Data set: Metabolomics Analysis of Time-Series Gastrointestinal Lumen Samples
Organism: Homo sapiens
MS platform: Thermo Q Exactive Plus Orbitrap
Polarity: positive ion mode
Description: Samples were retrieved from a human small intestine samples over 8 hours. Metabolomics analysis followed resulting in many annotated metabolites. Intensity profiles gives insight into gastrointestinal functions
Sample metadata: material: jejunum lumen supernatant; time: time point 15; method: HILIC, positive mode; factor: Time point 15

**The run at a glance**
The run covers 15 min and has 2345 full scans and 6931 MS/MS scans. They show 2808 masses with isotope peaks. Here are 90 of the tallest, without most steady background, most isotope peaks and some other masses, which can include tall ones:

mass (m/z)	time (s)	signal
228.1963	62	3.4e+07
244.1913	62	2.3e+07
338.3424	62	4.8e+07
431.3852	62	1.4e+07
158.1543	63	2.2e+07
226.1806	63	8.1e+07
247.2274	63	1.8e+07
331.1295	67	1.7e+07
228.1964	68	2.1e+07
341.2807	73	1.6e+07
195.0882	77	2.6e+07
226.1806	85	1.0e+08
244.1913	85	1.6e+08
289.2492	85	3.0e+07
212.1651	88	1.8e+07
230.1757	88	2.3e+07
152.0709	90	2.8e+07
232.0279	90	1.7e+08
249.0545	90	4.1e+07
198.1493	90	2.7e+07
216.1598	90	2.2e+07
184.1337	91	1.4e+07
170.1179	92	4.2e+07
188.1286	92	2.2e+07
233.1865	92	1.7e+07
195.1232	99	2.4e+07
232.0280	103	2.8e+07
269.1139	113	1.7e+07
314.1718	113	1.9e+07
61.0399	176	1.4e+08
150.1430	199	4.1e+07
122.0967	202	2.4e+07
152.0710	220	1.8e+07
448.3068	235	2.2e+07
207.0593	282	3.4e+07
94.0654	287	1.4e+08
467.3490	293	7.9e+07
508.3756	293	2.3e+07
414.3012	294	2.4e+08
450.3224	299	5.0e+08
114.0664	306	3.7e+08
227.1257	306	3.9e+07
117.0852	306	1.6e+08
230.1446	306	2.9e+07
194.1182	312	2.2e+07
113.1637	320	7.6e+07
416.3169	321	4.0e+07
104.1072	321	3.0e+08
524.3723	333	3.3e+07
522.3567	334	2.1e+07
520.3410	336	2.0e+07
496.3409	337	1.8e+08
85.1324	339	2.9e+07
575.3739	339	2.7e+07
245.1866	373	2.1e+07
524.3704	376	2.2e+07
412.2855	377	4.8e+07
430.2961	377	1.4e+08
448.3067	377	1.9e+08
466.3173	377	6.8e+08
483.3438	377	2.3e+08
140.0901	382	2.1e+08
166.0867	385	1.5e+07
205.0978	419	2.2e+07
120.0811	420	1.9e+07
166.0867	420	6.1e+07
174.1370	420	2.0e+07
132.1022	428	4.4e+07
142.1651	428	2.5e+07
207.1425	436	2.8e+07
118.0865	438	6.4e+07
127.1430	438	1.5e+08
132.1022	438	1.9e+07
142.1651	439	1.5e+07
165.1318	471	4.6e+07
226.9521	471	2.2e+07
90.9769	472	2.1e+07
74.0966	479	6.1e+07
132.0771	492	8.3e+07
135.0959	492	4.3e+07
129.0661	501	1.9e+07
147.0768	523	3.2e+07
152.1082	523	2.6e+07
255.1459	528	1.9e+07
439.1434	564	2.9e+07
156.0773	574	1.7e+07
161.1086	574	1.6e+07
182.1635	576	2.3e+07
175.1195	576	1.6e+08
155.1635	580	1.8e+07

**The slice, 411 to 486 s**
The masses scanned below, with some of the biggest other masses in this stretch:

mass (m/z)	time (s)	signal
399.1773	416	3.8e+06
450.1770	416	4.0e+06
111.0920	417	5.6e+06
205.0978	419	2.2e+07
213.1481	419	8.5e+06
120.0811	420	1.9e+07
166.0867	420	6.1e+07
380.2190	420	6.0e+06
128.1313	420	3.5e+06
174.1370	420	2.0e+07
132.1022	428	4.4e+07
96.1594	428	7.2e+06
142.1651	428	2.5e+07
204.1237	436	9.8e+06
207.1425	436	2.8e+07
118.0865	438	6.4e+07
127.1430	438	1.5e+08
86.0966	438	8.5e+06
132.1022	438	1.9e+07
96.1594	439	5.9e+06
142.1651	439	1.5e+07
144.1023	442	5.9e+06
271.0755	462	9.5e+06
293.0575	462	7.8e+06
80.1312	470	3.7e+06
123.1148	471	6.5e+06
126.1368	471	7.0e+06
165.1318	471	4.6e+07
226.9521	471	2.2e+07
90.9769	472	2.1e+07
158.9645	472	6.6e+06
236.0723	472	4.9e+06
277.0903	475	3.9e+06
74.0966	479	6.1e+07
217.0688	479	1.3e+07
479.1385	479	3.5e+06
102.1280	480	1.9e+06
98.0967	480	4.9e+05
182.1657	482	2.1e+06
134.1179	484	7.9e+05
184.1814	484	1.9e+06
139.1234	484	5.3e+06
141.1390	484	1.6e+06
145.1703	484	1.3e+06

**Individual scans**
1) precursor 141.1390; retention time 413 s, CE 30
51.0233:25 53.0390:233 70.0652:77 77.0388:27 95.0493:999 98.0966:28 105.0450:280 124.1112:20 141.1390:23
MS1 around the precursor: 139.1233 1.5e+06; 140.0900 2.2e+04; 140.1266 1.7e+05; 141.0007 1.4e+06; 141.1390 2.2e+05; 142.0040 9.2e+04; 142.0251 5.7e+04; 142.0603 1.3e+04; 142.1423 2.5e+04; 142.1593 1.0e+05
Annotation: Ion C8H17N2+, likely [M+H]+ of C8H16N2; structure open. Some main peaks are unassigned, so the spectrum may be mixed. The spectrum may be mixed.

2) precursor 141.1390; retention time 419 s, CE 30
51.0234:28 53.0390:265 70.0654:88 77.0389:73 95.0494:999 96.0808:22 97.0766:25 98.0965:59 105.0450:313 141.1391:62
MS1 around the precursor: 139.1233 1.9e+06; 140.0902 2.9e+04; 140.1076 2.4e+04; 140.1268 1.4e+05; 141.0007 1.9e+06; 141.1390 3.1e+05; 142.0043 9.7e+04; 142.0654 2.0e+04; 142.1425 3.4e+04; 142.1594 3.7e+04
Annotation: Ion C8H17N2+, likely [M+H]+ of C8H16N2; structure open. Some main peaks are unassigned, so the spectrum may be mixed. The spectrum may be mixed.

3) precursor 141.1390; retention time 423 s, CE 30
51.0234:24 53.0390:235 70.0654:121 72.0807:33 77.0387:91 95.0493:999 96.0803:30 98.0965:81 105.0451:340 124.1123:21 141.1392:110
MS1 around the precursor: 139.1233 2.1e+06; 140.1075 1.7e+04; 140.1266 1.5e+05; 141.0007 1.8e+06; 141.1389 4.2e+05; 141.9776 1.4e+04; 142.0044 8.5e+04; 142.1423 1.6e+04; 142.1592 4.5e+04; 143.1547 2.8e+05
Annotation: Ion C8H17N2+, likely [M+H]+ of C8H16N2; structure open. Some main peaks are unassigned, so the spectrum may be mixed. The spectrum may be mixed.

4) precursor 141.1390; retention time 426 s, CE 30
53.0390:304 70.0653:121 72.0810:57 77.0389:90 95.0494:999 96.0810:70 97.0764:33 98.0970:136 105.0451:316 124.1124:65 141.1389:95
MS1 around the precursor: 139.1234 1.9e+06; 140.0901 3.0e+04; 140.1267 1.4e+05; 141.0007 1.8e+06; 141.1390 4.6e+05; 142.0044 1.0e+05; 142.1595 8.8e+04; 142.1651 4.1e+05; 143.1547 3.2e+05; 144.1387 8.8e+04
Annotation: Ion C8H17N2+, likely [M+H]+ of C8H16N2; structure open. Some main peaks are unassigned, so the spectrum may be mixed. The spectrum may be mixed.

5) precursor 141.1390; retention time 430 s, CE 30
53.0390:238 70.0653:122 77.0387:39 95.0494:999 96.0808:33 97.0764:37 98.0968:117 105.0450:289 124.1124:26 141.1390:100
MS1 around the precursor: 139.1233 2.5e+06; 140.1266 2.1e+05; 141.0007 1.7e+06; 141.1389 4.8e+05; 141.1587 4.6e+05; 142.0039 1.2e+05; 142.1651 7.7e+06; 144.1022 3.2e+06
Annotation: Ion C8H17N2+, likely [M+H]+ of C8H16N2; structure open. Some main peaks are unassigned, so the spectrum may be mixed. The spectrum may be mixed.

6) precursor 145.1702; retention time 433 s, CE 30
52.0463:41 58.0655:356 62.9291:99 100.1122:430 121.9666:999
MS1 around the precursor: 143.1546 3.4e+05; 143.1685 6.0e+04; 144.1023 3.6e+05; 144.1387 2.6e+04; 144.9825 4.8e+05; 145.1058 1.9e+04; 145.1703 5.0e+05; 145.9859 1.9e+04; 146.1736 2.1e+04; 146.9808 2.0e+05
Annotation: Tentative composition C8H21N2+. The spectrum may be mixed.

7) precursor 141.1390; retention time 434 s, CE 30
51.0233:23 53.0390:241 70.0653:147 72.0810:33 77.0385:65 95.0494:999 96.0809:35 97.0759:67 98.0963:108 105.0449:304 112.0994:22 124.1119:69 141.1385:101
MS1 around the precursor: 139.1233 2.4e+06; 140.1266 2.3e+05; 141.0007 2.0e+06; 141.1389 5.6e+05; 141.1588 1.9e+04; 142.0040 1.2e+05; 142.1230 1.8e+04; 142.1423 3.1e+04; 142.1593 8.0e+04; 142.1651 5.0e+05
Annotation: Ion C8H17N2+, likely [M+H]+ of C8H16N2; structure open. Some main peaks are unassigned, so the spectrum may be mixed. The spectrum may be mixed.

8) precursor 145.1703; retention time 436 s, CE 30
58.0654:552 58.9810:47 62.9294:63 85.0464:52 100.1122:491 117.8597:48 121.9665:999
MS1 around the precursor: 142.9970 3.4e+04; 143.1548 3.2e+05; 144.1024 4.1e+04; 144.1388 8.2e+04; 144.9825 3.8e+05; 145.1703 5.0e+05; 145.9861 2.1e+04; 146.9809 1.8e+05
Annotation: Ion C8H21N2+, likely [M+H]+ of C8H20N2; structure open.
Possible structures for C8H20N2 [M+H]+ (probability): 0.12 1-N,1-N,3-N,3-N-tetramethylbutane-1,3-diamine, CC(CCN(C)C)N(C)C; 0.03 1-N,3-N-diethylbutane-1,3-diamine, CCNCCC(C)NCC; 0.85 none of these
Peak assignments: 58.0654 = C3H8N+; 100.1122 = C6H14N+

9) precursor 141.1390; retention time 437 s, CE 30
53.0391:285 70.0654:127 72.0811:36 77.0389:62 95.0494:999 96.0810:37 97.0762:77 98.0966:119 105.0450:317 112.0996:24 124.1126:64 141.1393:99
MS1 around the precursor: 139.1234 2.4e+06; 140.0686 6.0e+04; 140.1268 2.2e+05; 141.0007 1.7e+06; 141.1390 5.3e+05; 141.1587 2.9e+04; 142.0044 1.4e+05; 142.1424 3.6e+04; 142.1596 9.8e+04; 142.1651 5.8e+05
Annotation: Ion C8H17N2+, likely [M+H]+ of C8H16N2; structure open. Some main peaks are unassigned, so the spectrum may be mixed. The spectrum may be mixed.

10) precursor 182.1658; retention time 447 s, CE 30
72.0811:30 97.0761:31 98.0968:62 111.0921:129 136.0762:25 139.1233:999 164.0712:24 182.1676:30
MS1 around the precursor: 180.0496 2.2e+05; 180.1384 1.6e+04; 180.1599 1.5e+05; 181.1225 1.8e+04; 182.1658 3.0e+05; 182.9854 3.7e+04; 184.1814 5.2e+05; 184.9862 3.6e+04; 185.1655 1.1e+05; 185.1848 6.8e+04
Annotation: Ion C10H20N3+, likely [M+H]+ of C10H19N3; structure open.
Peak assignments: 98.0968 = C6H12N+; 111.0921 = C6H11N2+; 139.1233 = C8H15N2+; 182.1676 = C10H20N3+ (precursor)

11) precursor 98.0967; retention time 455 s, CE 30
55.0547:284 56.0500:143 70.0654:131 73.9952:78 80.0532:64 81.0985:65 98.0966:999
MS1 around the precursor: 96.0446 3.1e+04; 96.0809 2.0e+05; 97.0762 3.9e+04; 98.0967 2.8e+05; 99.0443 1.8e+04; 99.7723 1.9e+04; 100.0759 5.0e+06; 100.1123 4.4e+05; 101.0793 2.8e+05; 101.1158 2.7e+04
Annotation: Ion formula C6H12N+; adduct and structure open.
Peak assignments: 55.0547 = C4H7+; 56.0500 = C3H6N+; 70.0654 = C4H8N+; 98.0966 = C6H12N+ (precursor)

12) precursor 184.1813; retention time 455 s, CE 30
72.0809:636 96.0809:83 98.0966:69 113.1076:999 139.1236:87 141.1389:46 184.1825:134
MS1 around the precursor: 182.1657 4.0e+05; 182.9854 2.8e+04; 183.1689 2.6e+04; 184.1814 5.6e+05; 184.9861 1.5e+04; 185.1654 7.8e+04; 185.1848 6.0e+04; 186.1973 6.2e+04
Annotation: Ion formula C10H22N3+; adduct and structure open.
Peak assignments: 72.0809 = C4H10N+; 96.0809 = C6H10N+; 98.0966 = C6H12N+; 113.1076 = C6H13N2+; 139.1236 = C8H15N2+; 141.1389 = C8H17N2+; 184.1825 = C10H22N3+ (precursor)

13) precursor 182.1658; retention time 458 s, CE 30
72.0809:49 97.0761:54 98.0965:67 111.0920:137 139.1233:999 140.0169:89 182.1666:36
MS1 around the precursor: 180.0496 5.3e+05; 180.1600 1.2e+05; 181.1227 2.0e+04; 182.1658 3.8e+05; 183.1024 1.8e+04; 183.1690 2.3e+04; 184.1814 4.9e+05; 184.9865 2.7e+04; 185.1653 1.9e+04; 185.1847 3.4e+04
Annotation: Ion C10H20N3+, likely [M+H]+ of C10H19N3; structure open.
Peak assignments: 72.0809 = C4H10N+; 97.0761 = C5H9N2+; 98.0965 = C6H12N+; 111.0920 = C6H11N2+; 139.1233 = C8H15N2+; 182.1666 = C10H20N3+ (precursor)

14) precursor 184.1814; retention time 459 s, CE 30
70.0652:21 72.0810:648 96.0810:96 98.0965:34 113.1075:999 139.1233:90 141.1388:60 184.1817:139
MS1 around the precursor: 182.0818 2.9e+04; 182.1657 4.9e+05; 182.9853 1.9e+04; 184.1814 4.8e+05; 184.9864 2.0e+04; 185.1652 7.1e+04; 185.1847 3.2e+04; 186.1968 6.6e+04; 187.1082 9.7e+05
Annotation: Ion formula C10H22N3+; adduct and structure open.
Peak assignments: 72.0810 = C4H10N+; 96.0810 = C6H10N+; 113.1075 = C6H13N2+; 139.1233 = C8H15N2+; 141.1388 = C8H17N2+; 184.1817 = C10H22N3+ (precursor)

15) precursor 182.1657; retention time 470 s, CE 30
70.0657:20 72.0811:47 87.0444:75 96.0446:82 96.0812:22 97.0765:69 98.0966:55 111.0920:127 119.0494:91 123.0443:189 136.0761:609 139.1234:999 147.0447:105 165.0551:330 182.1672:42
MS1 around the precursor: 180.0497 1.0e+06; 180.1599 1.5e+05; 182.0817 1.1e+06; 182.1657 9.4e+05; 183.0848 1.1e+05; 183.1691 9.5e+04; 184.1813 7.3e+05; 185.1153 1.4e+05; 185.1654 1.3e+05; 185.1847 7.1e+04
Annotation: Ion formula C10H20N3+; adduct and structure open. This scan alone may not settle the call. The spectrum may be mixed.

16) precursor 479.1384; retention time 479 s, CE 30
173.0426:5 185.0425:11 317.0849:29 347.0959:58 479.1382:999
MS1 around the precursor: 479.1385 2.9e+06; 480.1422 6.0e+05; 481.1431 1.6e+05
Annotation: Ion C17H28NaO14+, likely [M+Na]+ of C17H28O14; structure open.
Peak assignments: 173.0426 = C5H10NaO5+; 185.0425 = C6H10NaO5+; 317.0849 = C11H18NaO9+; 347.0959 = C12H20NaO10+; 479.1382 = C17H28NaO14+ (precursor)

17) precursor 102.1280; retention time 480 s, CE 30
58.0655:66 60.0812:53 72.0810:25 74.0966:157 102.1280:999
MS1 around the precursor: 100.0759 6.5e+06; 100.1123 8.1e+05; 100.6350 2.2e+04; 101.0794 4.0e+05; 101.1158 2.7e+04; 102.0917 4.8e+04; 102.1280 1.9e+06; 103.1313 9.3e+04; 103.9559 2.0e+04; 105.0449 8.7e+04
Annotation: [M+H]+ of C6H15N; best candidate, uncertain: Triethylamine, CCN(CC)CC.
Possible structures for C6H15N [M+H]+ (probability): 0.59 Triethylamine, CCN(CC)CC; 0.41 none of these
Peak assignments: 58.0655 = C3H8N+; 60.0812 = C3H10N+; 72.0810 = C4H10N+; 74.0966 = C4H12N+; 102.1280 = C6H16N+ (precursor)

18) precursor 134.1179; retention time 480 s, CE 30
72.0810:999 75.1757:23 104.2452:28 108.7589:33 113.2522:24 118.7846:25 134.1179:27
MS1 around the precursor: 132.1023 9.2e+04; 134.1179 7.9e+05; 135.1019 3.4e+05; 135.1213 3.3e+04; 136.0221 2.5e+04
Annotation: Ion formula C6H16NO2+; adduct and structure open. This scan alone may not settle the call.
Peak assignments: 72.0810 = C4H10N+; 134.1179 = C6H16NO2+ (precursor)

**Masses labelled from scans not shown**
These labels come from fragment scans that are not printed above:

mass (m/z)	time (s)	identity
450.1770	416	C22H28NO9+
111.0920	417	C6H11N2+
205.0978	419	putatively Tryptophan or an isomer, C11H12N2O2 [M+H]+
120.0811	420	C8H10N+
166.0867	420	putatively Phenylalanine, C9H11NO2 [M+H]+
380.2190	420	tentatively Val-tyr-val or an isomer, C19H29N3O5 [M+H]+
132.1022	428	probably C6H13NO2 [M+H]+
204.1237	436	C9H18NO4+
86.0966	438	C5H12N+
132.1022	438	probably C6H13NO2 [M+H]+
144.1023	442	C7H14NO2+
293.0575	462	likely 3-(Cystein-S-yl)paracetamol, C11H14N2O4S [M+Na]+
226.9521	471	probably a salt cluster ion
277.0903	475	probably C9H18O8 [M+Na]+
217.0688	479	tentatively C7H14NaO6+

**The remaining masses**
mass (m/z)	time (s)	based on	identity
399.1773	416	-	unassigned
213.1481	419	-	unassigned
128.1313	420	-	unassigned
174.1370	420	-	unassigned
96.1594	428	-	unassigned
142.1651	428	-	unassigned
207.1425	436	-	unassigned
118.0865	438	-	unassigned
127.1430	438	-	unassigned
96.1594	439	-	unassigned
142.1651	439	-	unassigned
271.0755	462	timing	probably [M+H]+ of the molecule that gives 293.0575 (likely 3-(Cystein-S-yl)paracetamol)
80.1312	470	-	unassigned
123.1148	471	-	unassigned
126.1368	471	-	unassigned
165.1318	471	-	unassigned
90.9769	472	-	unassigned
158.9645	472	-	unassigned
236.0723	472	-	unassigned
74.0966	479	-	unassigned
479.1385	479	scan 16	probably C17H28O14 [M+Na]+
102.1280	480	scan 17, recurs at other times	tentatively Triethylamine, C6H15N [M+H]+, usually a lab contaminant (perhaps background, or a peak's tail)
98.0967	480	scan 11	C6H12N+
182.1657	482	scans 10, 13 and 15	probably C10H19N3 [M+H]+
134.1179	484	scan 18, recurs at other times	probably C6H16NO2+ (perhaps background, or a peak's tail)
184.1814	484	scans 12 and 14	C10H22N3+
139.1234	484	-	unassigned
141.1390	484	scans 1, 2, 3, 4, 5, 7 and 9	probably C8H16N2 [M+H]+ (the spectrum may be mixed)
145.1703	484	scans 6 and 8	probably C8H20N2 [M+H]+

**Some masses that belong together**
- At 462 s, 2 masses probably come from one molecule, likely 3-(Cystein-S-yl)paracetamol (C11H14N2O4S): 293.0575 [M+Na]+ and 271.0755 [M+H]+.